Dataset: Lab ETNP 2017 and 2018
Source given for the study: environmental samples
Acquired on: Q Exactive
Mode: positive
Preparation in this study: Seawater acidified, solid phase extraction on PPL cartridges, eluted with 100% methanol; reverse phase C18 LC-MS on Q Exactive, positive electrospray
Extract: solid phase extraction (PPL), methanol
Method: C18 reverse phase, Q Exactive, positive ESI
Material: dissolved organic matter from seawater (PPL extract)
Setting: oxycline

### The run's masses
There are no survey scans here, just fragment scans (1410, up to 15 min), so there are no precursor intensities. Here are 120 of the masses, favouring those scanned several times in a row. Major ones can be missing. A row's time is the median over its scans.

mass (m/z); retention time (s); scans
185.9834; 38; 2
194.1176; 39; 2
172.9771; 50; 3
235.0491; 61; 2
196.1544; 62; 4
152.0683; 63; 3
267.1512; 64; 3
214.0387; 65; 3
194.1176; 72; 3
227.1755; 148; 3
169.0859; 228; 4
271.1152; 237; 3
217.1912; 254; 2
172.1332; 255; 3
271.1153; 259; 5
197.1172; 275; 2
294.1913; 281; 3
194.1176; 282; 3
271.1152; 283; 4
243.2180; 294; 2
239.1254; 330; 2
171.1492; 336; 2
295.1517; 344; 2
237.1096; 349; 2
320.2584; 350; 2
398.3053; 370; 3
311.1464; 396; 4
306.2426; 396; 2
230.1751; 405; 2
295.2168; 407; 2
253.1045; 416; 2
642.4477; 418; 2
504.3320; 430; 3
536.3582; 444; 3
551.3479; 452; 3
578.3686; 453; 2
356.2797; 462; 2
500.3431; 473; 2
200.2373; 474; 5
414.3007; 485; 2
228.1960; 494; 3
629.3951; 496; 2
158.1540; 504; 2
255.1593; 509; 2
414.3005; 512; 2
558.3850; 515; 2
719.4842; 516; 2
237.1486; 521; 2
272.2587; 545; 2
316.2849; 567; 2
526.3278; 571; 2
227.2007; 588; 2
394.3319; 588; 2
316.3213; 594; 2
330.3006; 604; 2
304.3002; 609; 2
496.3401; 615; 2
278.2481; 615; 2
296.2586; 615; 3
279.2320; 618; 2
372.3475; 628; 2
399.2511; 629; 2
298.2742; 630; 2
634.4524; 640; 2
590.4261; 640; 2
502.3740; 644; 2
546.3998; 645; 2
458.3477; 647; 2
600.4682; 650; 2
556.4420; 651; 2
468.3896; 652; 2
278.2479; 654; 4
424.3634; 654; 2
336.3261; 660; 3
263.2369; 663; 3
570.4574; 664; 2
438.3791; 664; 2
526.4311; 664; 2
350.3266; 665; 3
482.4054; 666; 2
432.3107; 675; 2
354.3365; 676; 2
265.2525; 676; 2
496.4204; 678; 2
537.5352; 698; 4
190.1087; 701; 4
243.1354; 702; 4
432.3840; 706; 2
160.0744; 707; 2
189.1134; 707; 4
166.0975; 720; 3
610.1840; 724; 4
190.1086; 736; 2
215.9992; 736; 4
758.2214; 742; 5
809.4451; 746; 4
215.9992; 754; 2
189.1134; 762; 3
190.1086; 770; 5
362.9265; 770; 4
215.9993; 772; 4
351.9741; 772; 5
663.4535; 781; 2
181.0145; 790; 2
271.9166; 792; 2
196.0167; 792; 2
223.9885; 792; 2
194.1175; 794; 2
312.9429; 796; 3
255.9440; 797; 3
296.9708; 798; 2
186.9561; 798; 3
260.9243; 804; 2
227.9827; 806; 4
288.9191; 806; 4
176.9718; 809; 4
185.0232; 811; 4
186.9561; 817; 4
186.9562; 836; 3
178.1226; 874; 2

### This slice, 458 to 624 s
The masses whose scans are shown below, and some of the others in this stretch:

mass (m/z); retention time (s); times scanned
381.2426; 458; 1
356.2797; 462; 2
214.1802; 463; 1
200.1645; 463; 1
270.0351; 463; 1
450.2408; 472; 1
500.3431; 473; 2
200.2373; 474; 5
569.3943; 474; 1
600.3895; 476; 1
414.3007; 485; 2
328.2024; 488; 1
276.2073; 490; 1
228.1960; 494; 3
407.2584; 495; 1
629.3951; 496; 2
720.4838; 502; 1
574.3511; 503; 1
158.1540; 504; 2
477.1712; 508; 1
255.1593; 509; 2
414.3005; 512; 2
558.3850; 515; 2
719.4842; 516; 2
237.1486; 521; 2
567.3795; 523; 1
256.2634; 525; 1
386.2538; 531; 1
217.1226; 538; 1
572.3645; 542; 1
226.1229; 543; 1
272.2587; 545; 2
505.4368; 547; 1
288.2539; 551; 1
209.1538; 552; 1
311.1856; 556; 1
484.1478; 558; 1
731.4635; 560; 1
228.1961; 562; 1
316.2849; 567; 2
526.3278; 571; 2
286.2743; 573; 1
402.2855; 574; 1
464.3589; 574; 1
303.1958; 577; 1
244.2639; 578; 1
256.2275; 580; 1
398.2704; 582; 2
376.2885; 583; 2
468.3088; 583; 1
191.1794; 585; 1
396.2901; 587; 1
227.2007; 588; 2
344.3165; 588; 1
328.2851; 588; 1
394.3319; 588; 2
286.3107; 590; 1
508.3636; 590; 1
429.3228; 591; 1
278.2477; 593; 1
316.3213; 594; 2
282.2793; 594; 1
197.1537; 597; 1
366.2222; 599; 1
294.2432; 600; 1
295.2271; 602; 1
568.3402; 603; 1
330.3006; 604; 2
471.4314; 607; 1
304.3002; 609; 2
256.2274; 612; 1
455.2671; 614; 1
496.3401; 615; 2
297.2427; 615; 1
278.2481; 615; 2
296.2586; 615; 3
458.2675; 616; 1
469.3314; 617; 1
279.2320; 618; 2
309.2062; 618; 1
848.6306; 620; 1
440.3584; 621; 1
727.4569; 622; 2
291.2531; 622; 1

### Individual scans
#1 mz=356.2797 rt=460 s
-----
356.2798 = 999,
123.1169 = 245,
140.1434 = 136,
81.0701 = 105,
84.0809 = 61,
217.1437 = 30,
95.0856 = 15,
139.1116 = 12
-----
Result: Ion formula C20H38NO4+; adduct and structure open. Class: Fatty Acyls.
Annotated peaks:
- 356.2798 C20H38NO4+ precursor
- 217.1437 C11H21O4+ loss of C9H17N
- 140.1434 C9H18N+
- 139.1116 C9H15O+
- 123.1169 C9H15+
- 95.0856 C7H11+
- 84.0809 C5H10N+
- 81.0701 C6H9+

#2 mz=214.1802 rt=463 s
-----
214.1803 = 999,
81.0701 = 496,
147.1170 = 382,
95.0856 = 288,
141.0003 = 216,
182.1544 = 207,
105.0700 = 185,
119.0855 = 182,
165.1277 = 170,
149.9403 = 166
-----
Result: Ion C12H24NO2+, likely [M+H]+ of C12H23NO2; structure open.
Annotated peaks:
- 214.1803 C12H24NO2+ precursor
- 182.1544 C11H20NO+ loss of CH4O
- 165.1277 C11H17O+
- 147.1170 C11H15+
- 119.0855 C9H11+
- 105.0700 C8H9+
- 95.0856 C7H11+ loss of C5H13NO2
- 81.0701 C6H9+ loss of C6H15NO2

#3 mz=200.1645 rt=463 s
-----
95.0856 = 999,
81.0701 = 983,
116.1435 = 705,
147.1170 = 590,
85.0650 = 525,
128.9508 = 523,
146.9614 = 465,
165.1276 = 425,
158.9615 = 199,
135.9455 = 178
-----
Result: Ion formula C11H22NO2+; adduct and structure open.
Annotated peaks:
- 165.1276 C11H17O+ loss of H2O + NH3
- 147.1170 C11H15+ loss of 2 H2O + NH3
- 116.1435 C7H18N+ loss of C4H4O2
- 95.0856 C7H11+ loss of C4H11NO2
- 85.0650 C5H9O+ loss of C6H13NO
- 81.0701 C6H9+ loss of C5H13NO2

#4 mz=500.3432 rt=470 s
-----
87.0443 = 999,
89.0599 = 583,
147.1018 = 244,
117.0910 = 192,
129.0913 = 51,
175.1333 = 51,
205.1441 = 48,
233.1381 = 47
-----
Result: Ion C23H50NO10+, likely [M+NH4]+ of C23H46O10; structure open. Class: Organooxygen compounds.
Annotated peaks:
- 233.1381 C11H21O5+
- 205.1441 C10H21O4+
- 175.1333 C9H19O3+
- 147.1018 C7H15O3+
- 129.0913 C7H13O2+
- 117.0910 C6H13O2+
- 89.0599 C4H9O2+
- 87.0443 C4H7O2+

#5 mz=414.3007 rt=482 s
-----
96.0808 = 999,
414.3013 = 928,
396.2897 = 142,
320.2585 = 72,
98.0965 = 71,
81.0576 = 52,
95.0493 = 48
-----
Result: Ion formula C26H40NO3+; adduct and structure open.
Annotated peaks:
- 414.3013 C26H40NO3+ precursor
- 396.2897 C26H38NO2+ loss of H2O
- 320.2585 C20H34NO2+ loss of C6H6O
- 98.0965 C6H12N+
- 96.0808 C6H10N+
- 95.0493 C6H7O+

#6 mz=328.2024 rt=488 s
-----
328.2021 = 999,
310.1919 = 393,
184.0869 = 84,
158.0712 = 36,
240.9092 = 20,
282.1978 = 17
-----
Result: Best ion formula, uncertain: C19H26N3O2+.
Annotated peaks:
- 328.2021 C19H26N3O2+ precursor
- 310.1919 C19H24N3O+ loss of H2O
- 184.0869 C11H10N3+ loss of C8H16O2
- 158.0712 C9H8N3+ loss of C10H18O2

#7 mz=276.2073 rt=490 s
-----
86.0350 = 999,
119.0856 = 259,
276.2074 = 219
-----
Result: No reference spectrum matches. Candidate ion formulas, none certain: C16H26N3O+ 0.86. If right, neutral C16H25N3O, [M+H]+. Fragments with one fitting formula: 119.0856 C9H11+.

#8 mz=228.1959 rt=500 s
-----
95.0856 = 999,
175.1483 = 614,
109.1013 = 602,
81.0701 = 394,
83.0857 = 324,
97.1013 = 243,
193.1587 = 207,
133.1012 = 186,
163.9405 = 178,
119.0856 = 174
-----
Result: Ion formula C13H26NO2+; adduct and structure open. Class: Fatty Acyls.
Annotated peaks:
- 193.1587 C13H21O+ loss of H2O + NH3
- 175.1483 C13H19+ loss of 2 H2O + NH3
- 133.1012 C10H13+
- 119.0856 C9H11+
- 109.1013 C8H13+ loss of C5H13NO2
- 97.1013 C7H13+ loss of C6H13NO2
- 95.0856 C7H11+ loss of C6H15NO2
- 83.0857 C6H11+ loss of C7H15NO2
- 81.0701 C6H9+ loss of C7H17NO2

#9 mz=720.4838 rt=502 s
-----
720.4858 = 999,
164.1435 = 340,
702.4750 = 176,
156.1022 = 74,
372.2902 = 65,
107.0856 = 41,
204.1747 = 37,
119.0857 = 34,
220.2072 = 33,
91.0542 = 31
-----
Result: Ion C44H66NO7+, likely [M+H]+ of C44H65NO7; structure open. Class: Azepines.
Annotated peaks:
- 720.4858 C44H66NO7+ precursor
- 702.4750 C44H64NO6+ loss of H2O
- 372.2902 C24H38NO2+
- 204.1747 C14H22N+
- 164.1435 C11H18N+
- 156.1022 C8H14NO2+
- 119.0857 C9H11+
- 107.0856 C8H11+
- 91.0542 C7H7+
Chance of each structure for C44H65NO7 [M+H]+:
- C=C1CCCC2=NCC(C)C(C)CC23CCC(C2(C)C=C(C)C(=O)O2)=C(C)C3C=C(C)C(O)CC2OC3(CCC4(OC(CCC4(C)O)C1)O3)CC2C, p=0.48
- something else, p=0.52

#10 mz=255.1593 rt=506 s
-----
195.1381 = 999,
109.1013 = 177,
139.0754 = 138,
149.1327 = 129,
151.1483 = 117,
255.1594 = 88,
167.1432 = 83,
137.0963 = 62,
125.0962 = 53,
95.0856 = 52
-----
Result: Ion formula C14H23O4+; adduct and structure open.
Annotated peaks:
- 255.1594 C14H23O4+ precursor
- 195.1381 C12H19O2+ loss of C2H4O2
- 167.1432 C11H19O+ loss of C3H4O3
- 151.1483 C11H19+ loss of C3H4O4
- 149.1327 C11H17+ loss of C3H6O4
- 139.0754 C8H11O2+ loss of C6H12O2
- 137.0963 C9H13O+ loss of C5H10O3
- 125.0962 C8H13O+ loss of C6H10O3
- 109.1013 C8H13+ loss of C6H10O4
- 95.0856 C7H11+ loss of C7H12O4

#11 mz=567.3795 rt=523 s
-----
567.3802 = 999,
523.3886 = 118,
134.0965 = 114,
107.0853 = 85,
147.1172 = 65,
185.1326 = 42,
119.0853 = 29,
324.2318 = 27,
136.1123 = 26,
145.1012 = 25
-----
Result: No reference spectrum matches. Candidate ion formulas, none certain: C34H51N2O5+ 0.66. Under C34H51N2O5+: fragments: 523.3886 C33H51N2O3+, 324.2318 C22H30NO+, 185.1326 C14H17+, 147.1172 C11H15+, 145.1012 C11H13+, 136.1123 C9H14N+, 134.0965 C9H12N+, 119.0853 C9H11+, 107.0853 C8H11+. Neutral losses: CO2 to 523.3886.

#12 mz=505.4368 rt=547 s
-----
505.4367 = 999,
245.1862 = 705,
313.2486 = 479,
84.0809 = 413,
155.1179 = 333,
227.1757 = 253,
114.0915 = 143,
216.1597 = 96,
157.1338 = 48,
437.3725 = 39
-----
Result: Best ion formula, uncertain: C31H57N2O3+.
Annotated peaks:
- 505.4367 C31H57N2O3+ precursor
- 313.2486 C17H33N2O3+ loss of C14H24
- 245.1862 C12H25N2O3+
- 227.1757 C12H23N2O2+
- 216.1597 C11H22NO3+
- 157.1338 C8H17N2O+
- 155.1179 C8H15N2O+
- 114.0915 C6H12NO+
- 84.0809 C5H10N+

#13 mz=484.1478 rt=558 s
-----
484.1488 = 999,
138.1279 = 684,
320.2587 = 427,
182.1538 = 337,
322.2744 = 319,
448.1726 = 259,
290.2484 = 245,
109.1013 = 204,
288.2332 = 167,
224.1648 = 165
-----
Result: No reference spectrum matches. Formula: undetermined. Fragments with one fitting formula: 138.1279 C9H16N+, 109.1013 C8H13+.

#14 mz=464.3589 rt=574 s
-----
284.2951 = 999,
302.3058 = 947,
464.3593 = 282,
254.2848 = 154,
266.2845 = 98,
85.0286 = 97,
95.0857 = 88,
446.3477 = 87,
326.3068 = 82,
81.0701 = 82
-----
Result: Tentatively the lipid HexSPB 18:0;O2 (C24H49NO7, [M+H]+).
Annotated peaks:
- 464.3593 C24H50NO7+ precursor
- 446.3477 C24H48NO6+ loss of H2O
- 302.3058 C18H40NO2+ loss of C6H10O5
- 284.2951 C18H38NO+ loss of C6H12O6
- 266.2845 C18H36N+ loss of C6H14O7
- 254.2848 C17H36N+
- 95.0857 C7H11+
- 85.0286 C4H5O2+
- 81.0701 C6H9+

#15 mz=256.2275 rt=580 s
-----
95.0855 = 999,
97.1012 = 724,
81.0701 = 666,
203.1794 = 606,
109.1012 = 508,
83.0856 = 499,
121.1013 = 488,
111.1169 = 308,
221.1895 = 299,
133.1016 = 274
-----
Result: Ion formula C15H30NO2+; adduct and structure open.
Annotated peaks:
- 221.1895 C15H25O+ loss of H2O + NH3
- 203.1794 C15H23+ loss of 2 H2O + NH3
- 133.1016 C10H13+
- 121.1013 C9H13+
- 111.1169 C8H15+ loss of C7H15NO2
- 109.1012 C8H13+ loss of C7H17NO2
- 97.1012 C7H13+ loss of C8H17NO2
- 95.0855 C7H11+ loss of C8H19NO2
- 83.0856 C6H11+ loss of C9H19NO2
- 81.0701 C6H9+ loss of C9H21NO2

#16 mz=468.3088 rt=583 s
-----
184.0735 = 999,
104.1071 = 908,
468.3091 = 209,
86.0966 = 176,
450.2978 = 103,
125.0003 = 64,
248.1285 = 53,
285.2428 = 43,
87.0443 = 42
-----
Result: Level 3: LPC 14:0 | C22H46NO7P | [M+H]+.
Annotated peaks:
- 468.3091 C22H47NO7P+ precursor
- 450.2978 C22H45NO6P+ loss of H2O
- 285.2428 C17H33O3+ loss of C5H14NO4P
- 248.1285 C14H18NO3+
- 184.0735 C5H15NO4P+
- 125.0003 C2H6O4P+
- 104.1071 C5H14NO+
- 87.0443 C4H7O2+
- 86.0966 C5H12N+

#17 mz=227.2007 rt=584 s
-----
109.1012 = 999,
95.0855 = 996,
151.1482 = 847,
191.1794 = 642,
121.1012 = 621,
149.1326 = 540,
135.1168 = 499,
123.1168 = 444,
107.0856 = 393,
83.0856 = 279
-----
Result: Ion formula C14H27O2+; adduct and structure open.
Annotated peaks:
- 191.1794 C14H23+ loss of 2 H2O
- 151.1482 C11H19+ loss of C3H8O2
- 149.1326 C11H17+
- 123.1168 C9H15+ loss of C5H12O2
- 121.1012 C9H13+
- 109.1012 C8H13+ loss of C6H14O2
- 107.0856 C8H11+
- 95.0855 C7H11+ loss of C7H16O2
- 83.0856 C6H11+ loss of C8H16O2

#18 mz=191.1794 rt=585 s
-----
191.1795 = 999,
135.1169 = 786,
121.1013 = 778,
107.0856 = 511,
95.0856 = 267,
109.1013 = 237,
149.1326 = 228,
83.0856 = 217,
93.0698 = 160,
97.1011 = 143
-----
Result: Ion formula C14H23+; adduct and structure open.
Annotated peaks:
- 191.1795 C14H23+ precursor
- 149.1326 C11H17+ loss of C3H6
- 135.1169 C10H15+ loss of C4H8
- 121.1013 C9H13+ loss of C5H10
- 109.1013 C8H13+ loss of C6H10
- 107.0856 C8H11+ loss of C6H12
- 97.1011 C7H13+ loss of C7H10
- 95.0856 C7H11+ loss of C7H12
- 93.0698 C7H9+ loss of C7H14
- 83.0856 C6H11+ loss of C8H12

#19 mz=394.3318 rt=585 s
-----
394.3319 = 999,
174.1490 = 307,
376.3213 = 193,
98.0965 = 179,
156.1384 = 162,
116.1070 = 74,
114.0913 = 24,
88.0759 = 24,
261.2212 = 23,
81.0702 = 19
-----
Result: Ion C24H44NO3+, likely [M+H]+ of C24H43NO3; structure open.
Annotated peaks:
- 394.3319 C24H44NO3+ precursor
- 376.3213 C24H42NO2+ loss of H2O
- 261.2212 C18H29O+ loss of C6H15NO2
- 174.1490 C9H20NO2+
- 156.1384 C9H18NO+
- 116.1070 C6H14NO+
- 114.0913 C6H12NO+
- 98.0965 C6H12N+
- 88.0759 C4H10NO+
- 81.0702 C6H9+

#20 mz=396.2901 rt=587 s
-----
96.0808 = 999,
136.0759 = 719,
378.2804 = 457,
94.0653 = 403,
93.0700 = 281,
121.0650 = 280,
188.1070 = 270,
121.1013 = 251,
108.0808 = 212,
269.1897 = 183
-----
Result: Ion formula C26H38NO2+; adduct and structure open.
Annotated peaks:
- 378.2804 C26H36NO+ loss of H2O
- 269.1897 C19H25O+ loss of C7H13NO
- 188.1070 C12H14NO+
- 136.0759 C8H10NO+
- 121.1013 C9H13+
- 121.0650 C8H9O+
- 108.0808 C7H10N+
- 96.0808 C6H10N+
- 94.0653 C6H8N+
- 93.0700 C7H9+

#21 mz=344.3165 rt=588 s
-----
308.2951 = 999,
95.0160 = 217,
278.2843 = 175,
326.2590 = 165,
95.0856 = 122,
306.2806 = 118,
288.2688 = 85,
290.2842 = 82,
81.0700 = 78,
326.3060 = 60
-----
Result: Ion C20H42NO3+, likely [M+H]+ of C20H41NO3; structure open.
Annotated peaks:
- 326.3060 C20H40NO2+ loss of H2O
- 308.2951 C20H38NO+ loss of 2 H2O
- 290.2842 C20H36N+ loss of 3 H2O
- 278.2843 C19H36N+
- 95.0856 C7H11+
- 81.0700 C6H9+

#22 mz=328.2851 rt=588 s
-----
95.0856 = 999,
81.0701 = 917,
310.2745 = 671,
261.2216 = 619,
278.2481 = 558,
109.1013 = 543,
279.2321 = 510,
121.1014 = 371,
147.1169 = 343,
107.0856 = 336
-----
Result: Ion formula C19H38NO3+; adduct and structure open.
Annotated peaks:
- 310.2745 C19H36NO2+ loss of H2O
- 279.2321 C18H31O2+
- 278.2481 C18H32NO+
- 261.2216 C18H29O+
- 147.1169 C11H15+
- 121.1014 C9H13+
- 109.1013 C8H13+
- 107.0856 C8H11+
- 95.0856 C7H11+
- 81.0701 C6H9+

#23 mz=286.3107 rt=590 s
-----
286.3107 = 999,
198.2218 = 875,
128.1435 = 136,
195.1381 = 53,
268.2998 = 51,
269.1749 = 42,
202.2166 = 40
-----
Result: Ion C18H40NO+, likely [M+H]+ of C18H39NO; structure open.
Annotated peaks:
- 286.3107 C18H40NO+ precursor
- 268.2998 C18H38N+ loss of H2O
- 202.2166 C12H28NO+ loss of C6H12
- 198.2218 C13H28N+ loss of C5H12O
- 128.1435 C8H18N+ loss of C10H22O

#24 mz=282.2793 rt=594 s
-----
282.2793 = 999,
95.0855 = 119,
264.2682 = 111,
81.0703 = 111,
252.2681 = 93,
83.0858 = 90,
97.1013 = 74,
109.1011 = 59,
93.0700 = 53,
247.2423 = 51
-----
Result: Ion formula C18H36NO+; adduct and structure open.
Annotated peaks:
- 282.2793 C18H36NO+ precursor
- 264.2682 C18H34N+ loss of H2O
- 252.2681 C17H34N+ loss of CH2O
- 247.2423 C18H31+ loss of H2O + NH3
- 109.1011 C8H13+ loss of C10H23NO
- 97.1013 C7H13+ loss of C11H23NO
- 95.0855 C7H11+ loss of C11H25NO
- 93.0700 C7H9+
- 83.0858 C6H11+ loss of C12H25NO
- 81.0703 C6H9+

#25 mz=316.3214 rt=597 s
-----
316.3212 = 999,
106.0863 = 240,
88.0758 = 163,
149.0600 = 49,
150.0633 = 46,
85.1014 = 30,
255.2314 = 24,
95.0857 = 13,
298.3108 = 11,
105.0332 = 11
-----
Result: Ion formula C19H42NO2+; adduct and structure open.
Annotated peaks:
- 316.3212 C19H42NO2+ precursor
- 298.3108 C19H40NO+ loss of H2O
- 95.0857 C7H11+
- 85.1014 C6H13+

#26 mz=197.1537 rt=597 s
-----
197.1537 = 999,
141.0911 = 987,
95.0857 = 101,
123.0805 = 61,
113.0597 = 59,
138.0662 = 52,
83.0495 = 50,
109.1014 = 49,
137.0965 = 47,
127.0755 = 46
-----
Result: Ion formula C12H21O2+; adduct and structure open.
Annotated peaks:
- 197.1537 C12H21O2+ precursor
- 141.0911 C8H13O2+ loss of C4H8
- 137.0965 C9H13O+ loss of C3H8O
- 127.0755 C7H11O2+ loss of C5H10
- 123.0805 C8H11O+ loss of C4H10O
- 113.0597 C6H9O2+ loss of C6H12
- 109.1014 C8H13+ loss of C4H8O2
- 95.0857 C7H11+ loss of C5H10O2
- 83.0495 C5H7O+ loss of C7H14O

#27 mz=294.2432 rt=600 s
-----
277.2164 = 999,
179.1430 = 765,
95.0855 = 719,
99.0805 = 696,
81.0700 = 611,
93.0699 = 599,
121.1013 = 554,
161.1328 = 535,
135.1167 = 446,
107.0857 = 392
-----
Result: Ion formula C18H32NO2+; adduct and structure open.
Annotated peaks:
- 277.2164 C18H29O2+ loss of NH3
- 179.1430 C12H19O+ loss of C6H13NO
- 161.1328 C12H17+ loss of C6H15NO2
- 135.1167 C10H15+ loss of C8H17NO2
- 121.1013 C9H13+ loss of C9H19NO2
- 107.0857 C8H11+ loss of C10H21NO2
- 99.0805 C6H11O+ loss of C12H21NO
- 95.0855 C7H11+ loss of C11H21NO2
- 93.0699 C7H9+
- 81.0700 C6H9+

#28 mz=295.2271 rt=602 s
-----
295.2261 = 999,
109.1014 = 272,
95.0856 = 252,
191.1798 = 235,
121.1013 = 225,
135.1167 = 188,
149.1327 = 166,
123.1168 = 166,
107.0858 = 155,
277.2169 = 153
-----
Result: Ion formula C18H31O3+; adduct and structure open.
Annotated peaks:
- 295.2261 C18H31O3+ precursor
- 277.2169 C18H29O2+ loss of H2O
- 191.1798 C14H23+ loss of C4H8O3
- 149.1327 C11H17+ loss of C7H14O3
- 135.1167 C10H15+ loss of C8H16O3
- 123.1168 C9H15+ loss of C9H16O3
- 121.1013 C9H13+ loss of C9H18O3
- 109.1014 C8H13+ loss of C10H18O3
- 107.0858 C8H11+ loss of C10H20O3
- 95.0856 C7H11+

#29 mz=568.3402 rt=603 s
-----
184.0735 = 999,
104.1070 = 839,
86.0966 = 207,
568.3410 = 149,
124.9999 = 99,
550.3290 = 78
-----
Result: [M+H]+ of LPC 22:6, C30H50NO7P (rule-based lipid annotation). Double-bond position and branching are not determined.
Annotated peaks:
- 568.3410 C30H51NO7P+ precursor
- 550.3290 C30H49NO6P+ loss of H2O
- 184.0735 C5H15NO4P+
- 124.9999 C2H6O4P+
- 104.1070 C5H14NO+
- 86.0966 C5H12N+

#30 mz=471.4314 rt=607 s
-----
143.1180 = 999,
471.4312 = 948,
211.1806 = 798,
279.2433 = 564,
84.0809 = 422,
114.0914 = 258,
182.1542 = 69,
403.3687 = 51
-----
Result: Ion C31H55N2O+, likely [M+H]+ of C31H54N2O; structure open. Class: Prenol lipids.
Annotated peaks:
- 471.4312 C31H55N2O+ precursor
- 403.3687 C26H47N2O+ loss of C5H8
- 279.2433 C17H31N2O+ loss of C14H24
- 211.1806 C12H23N2O+
- 182.1542 C11H20NO+
- 143.1180 C7H15N2O+
- 114.0914 C6H12NO+
- 84.0809 C5H10N+

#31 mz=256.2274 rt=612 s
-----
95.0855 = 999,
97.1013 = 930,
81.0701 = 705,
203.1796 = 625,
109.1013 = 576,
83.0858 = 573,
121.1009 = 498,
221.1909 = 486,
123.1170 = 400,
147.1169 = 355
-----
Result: Ion formula C15H30NO2+; adduct and structure open.
Annotated peaks:
- 221.1909 C15H25O+ loss of H2O + NH3
- 203.1796 C15H23+ loss of 2 H2O + NH3
- 123.1170 C9H15+ loss of C6H15NO2
- 121.1009 C9H13+
- 109.1013 C8H13+ loss of C7H17NO2
- 97.1013 C7H13+ loss of C8H17NO2
- 95.0855 C7H11+ loss of C8H19NO2
- 83.0858 C6H11+ loss of C9H19NO2
- 81.0701 C6H9+ loss of C9H21NO2

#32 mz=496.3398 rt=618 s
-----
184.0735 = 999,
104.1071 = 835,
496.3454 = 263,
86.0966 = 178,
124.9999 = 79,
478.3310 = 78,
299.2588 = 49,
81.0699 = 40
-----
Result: Lipid: LPC 16:0 (C24H50NO7P, [M+H]+).
Annotated peaks:
- 496.3454 C24H51NO7P+ precursor
- 478.3310 C24H49NO6P+ loss of H2O
- 299.2588 C18H35O3+ loss of C6H16NO4P
- 184.0735 C5H15NO4P+
- 124.9999 C2H6O4P+
- 104.1071 C5H14NO+
- 86.0966 C5H12N+
- 81.0699 C6H9+

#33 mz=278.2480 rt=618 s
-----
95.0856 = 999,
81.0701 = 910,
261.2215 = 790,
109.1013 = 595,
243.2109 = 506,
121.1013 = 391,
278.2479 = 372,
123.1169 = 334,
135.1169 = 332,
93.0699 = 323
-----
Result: Ion formula C18H32NO+; adduct and structure open.
Annotated peaks:
- 278.2479 C18H32NO+ precursor
- 261.2215 C18H29O+ loss of NH3
- 243.2109 C18H27+ loss of H2O + NH3
- 135.1169 C10H15+ loss of C8H17NO
- 123.1169 C9H15+ loss of C9H17NO
- 121.1013 C9H13+ loss of C9H19NO
- 109.1013 C8H13+ loss of C10H19NO
- 95.0856 C7H11+ loss of C11H21NO
- 93.0699 C7H9+ loss of C11H23NO
- 81.0701 C6H9+ loss of C12H23NO

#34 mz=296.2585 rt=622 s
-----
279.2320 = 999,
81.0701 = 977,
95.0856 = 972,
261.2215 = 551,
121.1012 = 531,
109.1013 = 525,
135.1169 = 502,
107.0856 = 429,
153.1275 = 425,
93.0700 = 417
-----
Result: Ion formula C18H34NO2+; adduct and structure open.
Annotated peaks:
- 279.2320 C18H31O2+ loss of NH3
- 261.2215 C18H29O+ loss of H2O + NH3
- 153.1275 C10H17O+ loss of C8H17NO
- 135.1169 C10H15+ loss of C8H19NO2
- 121.1012 C9H13+ loss of C9H21NO2
- 109.1013 C8H13+ loss of C10H21NO2
- 107.0856 C8H11+ loss of C10H23NO2
- 95.0856 C7H11+
- 93.0700 C7H9+
- 81.0701 C6H9+

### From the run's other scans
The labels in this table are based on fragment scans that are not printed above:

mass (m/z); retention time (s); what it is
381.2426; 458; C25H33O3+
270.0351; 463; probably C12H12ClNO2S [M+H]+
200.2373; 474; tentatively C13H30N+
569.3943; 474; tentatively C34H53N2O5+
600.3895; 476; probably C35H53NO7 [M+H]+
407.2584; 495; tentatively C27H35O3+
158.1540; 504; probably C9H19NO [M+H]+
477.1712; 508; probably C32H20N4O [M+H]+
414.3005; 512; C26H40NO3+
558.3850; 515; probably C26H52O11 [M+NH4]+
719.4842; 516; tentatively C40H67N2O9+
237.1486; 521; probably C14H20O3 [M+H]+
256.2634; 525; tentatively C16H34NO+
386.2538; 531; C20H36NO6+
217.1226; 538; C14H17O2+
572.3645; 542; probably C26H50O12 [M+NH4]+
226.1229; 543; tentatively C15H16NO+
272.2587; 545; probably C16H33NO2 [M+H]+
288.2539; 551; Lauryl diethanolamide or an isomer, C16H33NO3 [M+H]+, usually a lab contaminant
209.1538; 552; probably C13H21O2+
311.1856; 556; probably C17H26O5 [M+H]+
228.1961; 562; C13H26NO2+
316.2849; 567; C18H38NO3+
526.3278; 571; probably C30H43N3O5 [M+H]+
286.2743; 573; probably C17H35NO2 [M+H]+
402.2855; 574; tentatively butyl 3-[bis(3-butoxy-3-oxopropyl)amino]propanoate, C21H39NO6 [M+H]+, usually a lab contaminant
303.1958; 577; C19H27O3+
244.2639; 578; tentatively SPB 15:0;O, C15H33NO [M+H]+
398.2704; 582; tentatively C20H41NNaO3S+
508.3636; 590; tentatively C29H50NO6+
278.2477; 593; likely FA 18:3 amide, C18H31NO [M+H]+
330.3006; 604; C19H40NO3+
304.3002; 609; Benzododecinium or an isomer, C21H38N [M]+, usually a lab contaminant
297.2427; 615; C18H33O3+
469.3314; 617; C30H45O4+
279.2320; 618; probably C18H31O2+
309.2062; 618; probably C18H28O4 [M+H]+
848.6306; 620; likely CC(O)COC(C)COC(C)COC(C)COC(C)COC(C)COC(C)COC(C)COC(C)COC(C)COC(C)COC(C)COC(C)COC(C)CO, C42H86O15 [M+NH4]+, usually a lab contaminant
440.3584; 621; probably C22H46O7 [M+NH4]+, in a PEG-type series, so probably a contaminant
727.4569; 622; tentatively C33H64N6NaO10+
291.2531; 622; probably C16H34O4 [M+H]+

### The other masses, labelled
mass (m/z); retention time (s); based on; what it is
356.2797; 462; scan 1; C20H38NO4+
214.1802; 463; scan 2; probably C12H23NO2 [M+H]+
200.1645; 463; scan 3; C11H22NO2+
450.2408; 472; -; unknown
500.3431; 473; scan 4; probably C23H46O10 [M+NH4]+
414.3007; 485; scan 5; C26H40NO3+
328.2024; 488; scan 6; tentatively C19H26N3O2+
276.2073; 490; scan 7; unknown
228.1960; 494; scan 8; C13H26NO2+
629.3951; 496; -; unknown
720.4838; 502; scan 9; probably C44H65NO7 [M+H]+
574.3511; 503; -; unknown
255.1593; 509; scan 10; C14H23O4+
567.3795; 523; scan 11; unknown
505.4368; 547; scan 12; tentatively C31H57N2O3+
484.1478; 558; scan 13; unknown
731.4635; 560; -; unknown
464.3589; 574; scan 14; tentatively HexSPB 18:0;O2, C24H49NO7 [M+H]+
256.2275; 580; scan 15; C15H30NO2+
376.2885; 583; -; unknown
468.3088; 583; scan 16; LPC 14:0, C22H46NO7P [M+H]+
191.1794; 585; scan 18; C14H23+
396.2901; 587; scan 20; C26H38NO2+
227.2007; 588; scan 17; C14H27O2+
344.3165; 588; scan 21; probably C20H41NO3 [M+H]+
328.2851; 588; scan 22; C19H38NO3+
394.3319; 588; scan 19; probably C24H43NO3 [M+H]+
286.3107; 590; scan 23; probably C18H39NO [M+H]+
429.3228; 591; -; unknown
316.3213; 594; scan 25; C19H42NO2+
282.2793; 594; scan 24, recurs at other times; C18H36NO+ (perhaps background, or a peak's tail)
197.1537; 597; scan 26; C12H21O2+
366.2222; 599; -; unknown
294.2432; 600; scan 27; C18H32NO2+
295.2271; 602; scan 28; C18H31O3+
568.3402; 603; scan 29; LPC 22:6, C30H50NO7P [M+H]+
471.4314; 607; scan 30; probably C31H54N2O [M+H]+
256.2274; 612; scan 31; C15H30NO2+
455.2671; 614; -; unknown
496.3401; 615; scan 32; LPC 16:0, C24H50NO7P [M+H]+
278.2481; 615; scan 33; C18H32NO+
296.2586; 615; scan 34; C18H34NO2+
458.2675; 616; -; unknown